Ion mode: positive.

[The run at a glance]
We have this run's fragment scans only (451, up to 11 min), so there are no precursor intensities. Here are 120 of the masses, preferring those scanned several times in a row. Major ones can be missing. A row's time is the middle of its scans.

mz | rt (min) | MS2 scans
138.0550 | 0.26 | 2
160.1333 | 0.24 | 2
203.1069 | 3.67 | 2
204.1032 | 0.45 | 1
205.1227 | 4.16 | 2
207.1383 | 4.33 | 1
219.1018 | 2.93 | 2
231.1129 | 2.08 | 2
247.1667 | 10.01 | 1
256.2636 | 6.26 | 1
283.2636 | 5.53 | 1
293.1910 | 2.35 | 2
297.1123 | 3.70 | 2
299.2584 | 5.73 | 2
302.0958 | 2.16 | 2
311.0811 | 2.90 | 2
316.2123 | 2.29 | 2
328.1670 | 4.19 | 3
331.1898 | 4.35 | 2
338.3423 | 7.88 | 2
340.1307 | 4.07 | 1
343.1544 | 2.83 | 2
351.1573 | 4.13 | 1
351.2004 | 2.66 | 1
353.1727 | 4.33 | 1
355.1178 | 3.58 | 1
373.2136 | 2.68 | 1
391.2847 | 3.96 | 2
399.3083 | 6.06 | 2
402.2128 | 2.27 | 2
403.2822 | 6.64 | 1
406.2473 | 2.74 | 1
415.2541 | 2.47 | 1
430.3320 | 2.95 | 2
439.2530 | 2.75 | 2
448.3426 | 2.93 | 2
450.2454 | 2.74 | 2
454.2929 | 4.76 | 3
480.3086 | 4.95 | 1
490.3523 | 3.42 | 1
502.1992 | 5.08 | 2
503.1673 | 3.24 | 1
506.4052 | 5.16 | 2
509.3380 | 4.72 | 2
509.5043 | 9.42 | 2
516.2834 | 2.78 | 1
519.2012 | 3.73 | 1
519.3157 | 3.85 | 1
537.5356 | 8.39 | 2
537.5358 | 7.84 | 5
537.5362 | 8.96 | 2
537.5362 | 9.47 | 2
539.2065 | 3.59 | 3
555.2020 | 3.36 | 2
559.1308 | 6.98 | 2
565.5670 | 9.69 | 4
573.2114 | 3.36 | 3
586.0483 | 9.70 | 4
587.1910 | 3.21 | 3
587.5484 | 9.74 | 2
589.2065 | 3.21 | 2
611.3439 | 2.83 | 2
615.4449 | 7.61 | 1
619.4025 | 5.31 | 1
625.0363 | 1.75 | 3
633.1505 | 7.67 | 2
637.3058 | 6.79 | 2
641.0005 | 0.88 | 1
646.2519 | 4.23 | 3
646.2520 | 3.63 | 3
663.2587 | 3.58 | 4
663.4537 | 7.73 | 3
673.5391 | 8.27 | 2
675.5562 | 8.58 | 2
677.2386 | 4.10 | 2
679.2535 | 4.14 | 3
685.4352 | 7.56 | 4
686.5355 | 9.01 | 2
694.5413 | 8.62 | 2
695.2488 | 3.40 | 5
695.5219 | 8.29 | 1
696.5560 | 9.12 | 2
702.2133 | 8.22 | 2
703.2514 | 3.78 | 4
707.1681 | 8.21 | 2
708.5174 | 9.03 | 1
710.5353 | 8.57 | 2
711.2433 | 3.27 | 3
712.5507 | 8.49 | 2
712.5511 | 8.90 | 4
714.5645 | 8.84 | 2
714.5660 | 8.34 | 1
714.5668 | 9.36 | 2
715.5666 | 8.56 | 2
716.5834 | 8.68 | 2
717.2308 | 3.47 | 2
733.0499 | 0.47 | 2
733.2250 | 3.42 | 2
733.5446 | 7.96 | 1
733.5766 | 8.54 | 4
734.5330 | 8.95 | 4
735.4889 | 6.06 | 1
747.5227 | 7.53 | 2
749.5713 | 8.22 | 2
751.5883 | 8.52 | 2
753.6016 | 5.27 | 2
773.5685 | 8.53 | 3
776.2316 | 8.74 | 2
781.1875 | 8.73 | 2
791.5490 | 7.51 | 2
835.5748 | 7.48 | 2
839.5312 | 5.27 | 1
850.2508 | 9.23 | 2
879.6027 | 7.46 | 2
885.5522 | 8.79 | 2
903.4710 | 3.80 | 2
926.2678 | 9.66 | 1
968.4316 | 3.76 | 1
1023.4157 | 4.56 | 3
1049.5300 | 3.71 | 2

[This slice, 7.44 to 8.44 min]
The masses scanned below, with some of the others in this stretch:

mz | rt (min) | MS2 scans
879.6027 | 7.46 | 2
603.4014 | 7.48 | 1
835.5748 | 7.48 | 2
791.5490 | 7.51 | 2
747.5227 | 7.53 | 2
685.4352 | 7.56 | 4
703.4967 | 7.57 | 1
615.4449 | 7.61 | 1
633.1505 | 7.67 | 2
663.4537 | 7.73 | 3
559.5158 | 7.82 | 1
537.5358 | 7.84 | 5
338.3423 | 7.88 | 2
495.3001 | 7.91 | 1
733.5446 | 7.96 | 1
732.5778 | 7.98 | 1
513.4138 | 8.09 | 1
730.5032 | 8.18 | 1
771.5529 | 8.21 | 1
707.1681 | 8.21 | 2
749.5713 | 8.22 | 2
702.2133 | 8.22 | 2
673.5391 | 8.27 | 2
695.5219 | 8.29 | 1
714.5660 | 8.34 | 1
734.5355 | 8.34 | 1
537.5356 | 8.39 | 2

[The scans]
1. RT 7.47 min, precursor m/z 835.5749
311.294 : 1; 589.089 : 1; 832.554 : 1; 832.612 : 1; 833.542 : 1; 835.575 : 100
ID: Tentative composition C42H84NaO14+. This ion alone may not settle the call.

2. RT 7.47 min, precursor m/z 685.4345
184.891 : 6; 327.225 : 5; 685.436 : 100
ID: Composition C42H63NaO4P+; not identified further. This ion alone may not settle the call.

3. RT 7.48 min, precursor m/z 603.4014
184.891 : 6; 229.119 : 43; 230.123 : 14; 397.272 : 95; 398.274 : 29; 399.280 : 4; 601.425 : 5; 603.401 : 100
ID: Tentative composition C37H56NaO5+. (p = 0.63).
Fragment ions:
603.401 C37H56NaO5+ (precursor)
397.272 C24H38NaO3+

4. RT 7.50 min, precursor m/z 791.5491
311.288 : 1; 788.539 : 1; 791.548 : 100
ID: Tentative composition C40H80NaO13+. This ion alone may not settle the call.

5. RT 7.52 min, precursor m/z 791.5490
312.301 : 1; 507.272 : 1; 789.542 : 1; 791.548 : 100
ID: Composition C40H80NaO13+; not identified further. This ion alone may not settle the call.

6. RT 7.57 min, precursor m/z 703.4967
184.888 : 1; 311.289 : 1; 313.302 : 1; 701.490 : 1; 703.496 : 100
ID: Composition C36H72NaO11+; not identified further. This ion alone may not settle the call.

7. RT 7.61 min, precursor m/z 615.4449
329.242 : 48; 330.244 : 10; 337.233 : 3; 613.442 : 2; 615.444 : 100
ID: Reads as siloxane background ion. This scan alone may not settle the call. (p = 0.93)

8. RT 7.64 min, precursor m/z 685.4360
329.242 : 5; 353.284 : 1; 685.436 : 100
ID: Composition C42H63NaO4P+; not identified further. This ion alone may not settle the call.

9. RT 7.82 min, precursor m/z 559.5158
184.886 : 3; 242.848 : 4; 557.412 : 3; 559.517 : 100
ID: Composition C34H68N2NaO2+; not identified further. This ion alone may not settle the call.

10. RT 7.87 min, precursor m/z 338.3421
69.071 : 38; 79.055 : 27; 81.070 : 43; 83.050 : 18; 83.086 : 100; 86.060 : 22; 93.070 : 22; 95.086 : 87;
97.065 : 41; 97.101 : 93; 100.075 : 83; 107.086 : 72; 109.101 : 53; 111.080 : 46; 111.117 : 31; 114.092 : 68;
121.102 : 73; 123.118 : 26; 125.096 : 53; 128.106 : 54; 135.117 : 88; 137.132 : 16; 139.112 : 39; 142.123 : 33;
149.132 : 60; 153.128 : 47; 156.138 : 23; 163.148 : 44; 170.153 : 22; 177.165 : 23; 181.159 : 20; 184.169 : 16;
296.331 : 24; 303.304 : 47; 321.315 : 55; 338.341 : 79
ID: Ion C22H44NO+, likely [M+H]+ of C22H43NO; structure open. (p = 0.96). Class: Fatty Acyls.
Fragment ions:
338.341 C22H44NO+ (precursor)
321.315 C22H41O+ loss of NH3
296.331 C20H42N+ loss of C2H2O
184.169 C11H22NO+ loss of C11H22
181.159 C12H21O+ loss of C10H23N
163.148 C12H19+
156.138 C9H18NO+ loss of C13H26
153.128 C10H17O+ loss of C12H27N
149.132 C11H17+
142.123 C8H16NO+ loss of C14H28
139.112 C9H15O+ loss of C13H29N
137.132 C10H17+
135.117 C10H15+
128.106 C7H14NO+
125.096 C8H13O+
123.118 C9H15+
121.102 C9H13+
114.092 C6H12NO+
111.117 C8H15+
111.080 C7H11O+
109.101 C8H13+
107.086 C8H11+
100.075 C5H10NO+
97.101 C7H13+
97.065 C6H9O+
95.086 C7H11+
93.070 C7H9+
86.060 C4H8NO+
83.086 C6H11+
83.050 C5H7O+
81.070 C6H9+
79.055 C6H7+
69.071 C5H9+

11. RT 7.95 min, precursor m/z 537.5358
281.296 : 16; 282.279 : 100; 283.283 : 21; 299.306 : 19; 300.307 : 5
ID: [M+H]+ of C34H68N2O2; a weak lead is N-[2-(hexadecanoylamino)ethyl]hexadecanamide, CCCCCCCCCCCCCCCC(=O)NCCNC(=O)CCCCCCCCCCCCCCC or something close to it. (p = 0.68).
Fragment ions:
299.306 C18H39N2O+
282.279 C18H36NO+
281.296 C18H37N2+

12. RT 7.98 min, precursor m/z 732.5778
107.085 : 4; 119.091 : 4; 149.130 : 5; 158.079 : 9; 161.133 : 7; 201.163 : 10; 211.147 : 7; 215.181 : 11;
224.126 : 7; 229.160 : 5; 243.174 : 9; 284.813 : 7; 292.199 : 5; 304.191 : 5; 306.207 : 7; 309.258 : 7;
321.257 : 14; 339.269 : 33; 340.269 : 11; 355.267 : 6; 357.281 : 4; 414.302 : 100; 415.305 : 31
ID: Ion C44H78NO7+, likely [M+H]+ of C44H77NO7; structure open. (p = 0.84).
Fragment ions:
414.302 C26H40NO3+
357.281 C24H37O2+
339.269 C24H35O+
321.257 C24H33+
309.258 C23H33+
306.207 C18H28NO3+
304.191 C18H26NO3+
243.174 C17H23O+
229.160 C16H21O+
161.133 C12H17+
107.085 C8H11+
Chance of each structure for C44H77NO7 [M+H]+:
CCCCCCC(O)CCCCCCCCCCC(=O)OC1CCC2(C)C(CCC3C2CC(O)C2(C)C(C(C)CCC(=O)NCC(=O)O)CCC32)C1 (in silico) 0.16
not listed 0.84

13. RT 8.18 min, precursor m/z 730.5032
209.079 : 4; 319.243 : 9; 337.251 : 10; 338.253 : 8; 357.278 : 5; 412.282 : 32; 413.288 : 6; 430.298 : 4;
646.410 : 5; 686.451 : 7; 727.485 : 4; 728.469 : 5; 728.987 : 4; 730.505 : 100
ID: Tentatively the lipid PS 33:1 (C39H74NO10P, [M+H-H2O]+). This scan alone may not settle the call. (p = 0.69).
Fragment ions:
730.505 C39H73NO9P+ (precursor)
686.451 C37H67O9P+•
646.410 C33H61NO9P+ loss of C6H12
412.282 C19H43NO6P+
338.253 C16H36NO6+
337.251 C17H38O4P+
319.243 C24H31+

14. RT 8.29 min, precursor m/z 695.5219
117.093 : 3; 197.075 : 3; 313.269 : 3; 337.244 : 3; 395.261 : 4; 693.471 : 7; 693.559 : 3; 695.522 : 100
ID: Tentative composition C42H72NaO6+. This scan alone may not settle the call.

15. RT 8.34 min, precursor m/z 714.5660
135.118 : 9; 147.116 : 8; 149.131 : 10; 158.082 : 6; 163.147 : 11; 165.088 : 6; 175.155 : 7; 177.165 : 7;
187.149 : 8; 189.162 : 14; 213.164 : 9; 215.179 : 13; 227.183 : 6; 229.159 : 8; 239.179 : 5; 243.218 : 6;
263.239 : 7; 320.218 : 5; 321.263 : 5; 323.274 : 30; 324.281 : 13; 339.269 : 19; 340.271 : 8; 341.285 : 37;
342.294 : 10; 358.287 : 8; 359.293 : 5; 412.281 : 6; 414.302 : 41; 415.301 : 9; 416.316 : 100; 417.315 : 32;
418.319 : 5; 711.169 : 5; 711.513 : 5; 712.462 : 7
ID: Tentative composition C44H76NO6+. (p = 0.55).
Fragment ions:
416.316 C26H42NO3+
414.302 C26H40NO3+
341.285 C24H37O+
339.269 C24H35O+
324.281 C24H36+•
323.274 C24H35+
229.159 C16H21O+
215.179 C16H23+
213.164 C16H21+
187.149 C14H19+
158.082 C7H12NO3+
135.118 C10H15+
Chance of each structure for C44H75NO6 [M+H]+:
CCCCCCC(O)CC=CCCCCCCCC(=O)OC1CCC2(C)C(CCC3C2CCC2(C)C(C(C)CCC(=O)NCC(=O)O)CCC32)C1 (in silico) 0.08
CCCCCCC(O)CC=CCCCCCCCC(=O)OC1CC2C(CCC3CCCCC32C)C2CCC(C(C)CCC(=O)NCC(=O)O)C12C (in silico) 0.03
not listed 0.89

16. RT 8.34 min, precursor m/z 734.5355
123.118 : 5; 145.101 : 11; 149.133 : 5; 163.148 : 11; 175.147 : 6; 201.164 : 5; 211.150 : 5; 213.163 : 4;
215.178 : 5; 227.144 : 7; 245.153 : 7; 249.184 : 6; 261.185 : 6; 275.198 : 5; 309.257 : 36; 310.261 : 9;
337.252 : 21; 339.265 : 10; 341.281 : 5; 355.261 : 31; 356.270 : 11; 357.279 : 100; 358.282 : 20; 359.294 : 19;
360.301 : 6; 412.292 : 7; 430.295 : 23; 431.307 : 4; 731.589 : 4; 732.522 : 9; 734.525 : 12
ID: Tentative composition C46H72NO6+. (p = 0.54).
Fragment ions:
430.295 C26H40NO4+
359.294 C24H39O2+
357.279 C24H37O2+
356.270 C24H36O2+•
337.252 C24H33O+
261.185 C17H25O2+
245.153 C16H21O2+
227.144 C16H19O+
213.163 C16H21+
201.164 C15H21+
175.147 C13H19+
163.148 C12H19+
149.133 C11H17+
145.101 C11H13+
123.118 C9H15+
Chance of each structure for C46H71NO6 [M+H]+:
CCC=CCC=CCC=CCC=CCC=CCCCC(=O)OC1CCC2(C)C(CCC3C2CC(O)C2(C)C(C(C)CCC(=O)NCC(=O)O)CCC32)C1 0.22
not listed 0.78

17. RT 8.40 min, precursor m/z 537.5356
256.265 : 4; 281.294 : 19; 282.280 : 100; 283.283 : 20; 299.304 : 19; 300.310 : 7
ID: [M+H]+ of C34H68N2O2; a weak lead is N-[2-(hexadecanoylamino)ethyl]hexadecanamide, CCCCCCCCCCCCCCCC(=O)NCCNC(=O)CCCCCCCCCCCCCCC or something close to it. This scan alone may not settle the call. (p = 0.65).
Fragment ions:
282.280 C18H36NO+
256.265 C16H34NO+

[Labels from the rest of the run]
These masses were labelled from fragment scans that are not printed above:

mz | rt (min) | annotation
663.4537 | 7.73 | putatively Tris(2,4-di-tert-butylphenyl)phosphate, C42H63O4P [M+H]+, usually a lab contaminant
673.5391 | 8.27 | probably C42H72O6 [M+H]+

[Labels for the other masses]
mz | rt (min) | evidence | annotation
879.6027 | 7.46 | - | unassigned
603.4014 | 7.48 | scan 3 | tentatively C37H56NaO5+
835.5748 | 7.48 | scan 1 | tentatively C42H84NaO14+
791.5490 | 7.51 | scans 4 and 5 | tentatively C40H80NaO13+
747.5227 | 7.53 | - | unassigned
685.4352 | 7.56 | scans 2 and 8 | probably C42H63NaO4P+
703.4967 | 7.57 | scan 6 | probably C36H72NaO11+
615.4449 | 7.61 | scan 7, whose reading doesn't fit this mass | unassigned
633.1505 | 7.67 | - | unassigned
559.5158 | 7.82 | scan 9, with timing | probably [M+Na]+ of the molecule that gives 537.5358 (tentatively N-[2-(hexadecanoylamino)ethyl]hexadecanamide or an isomer), usually a lab contaminant
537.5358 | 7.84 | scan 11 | tentatively N-[2-(hexadecanoylamino)ethyl]hexadecanamide or an isomer, C34H68N2O2 [M+H]+, usually a lab contaminant
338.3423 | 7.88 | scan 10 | probably C22H43NO [M+H]+
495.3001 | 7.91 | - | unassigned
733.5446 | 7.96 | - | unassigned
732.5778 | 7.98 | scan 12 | probably C44H77NO7 [M+H]+
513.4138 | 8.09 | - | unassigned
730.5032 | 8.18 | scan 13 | tentatively PS 33:1, C39H74NO10P [M+H-H2O]+
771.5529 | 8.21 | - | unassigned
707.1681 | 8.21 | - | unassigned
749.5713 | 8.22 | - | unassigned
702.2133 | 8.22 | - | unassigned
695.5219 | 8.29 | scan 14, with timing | probably [M+Na]+ of the molecule that gives 673.5391 (C42H72O6)
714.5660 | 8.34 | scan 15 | tentatively C44H76NO6+
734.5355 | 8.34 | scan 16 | tentatively C46H72NO6+
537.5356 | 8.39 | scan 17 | tentatively N-[2-(hexadecanoylamino)ethyl]hexadecanamide or an isomer, C34H68N2O2 [M+H]+, usually a lab contaminant

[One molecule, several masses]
- At 7.84 min, 2 masses probably come from one molecule, tentatively N-[2-(hexadecanoylamino)ethyl]hexadecanamide or an isomer (C34H68N2O2), usually a lab contaminant: 537.5358 [M+H]+ and 559.5158 [M+Na]+.
- At 8.27 min, 2 masses probably come from one molecule, C42H72O6: 673.5391 [M+H]+ and 695.5219 [M+Na]+.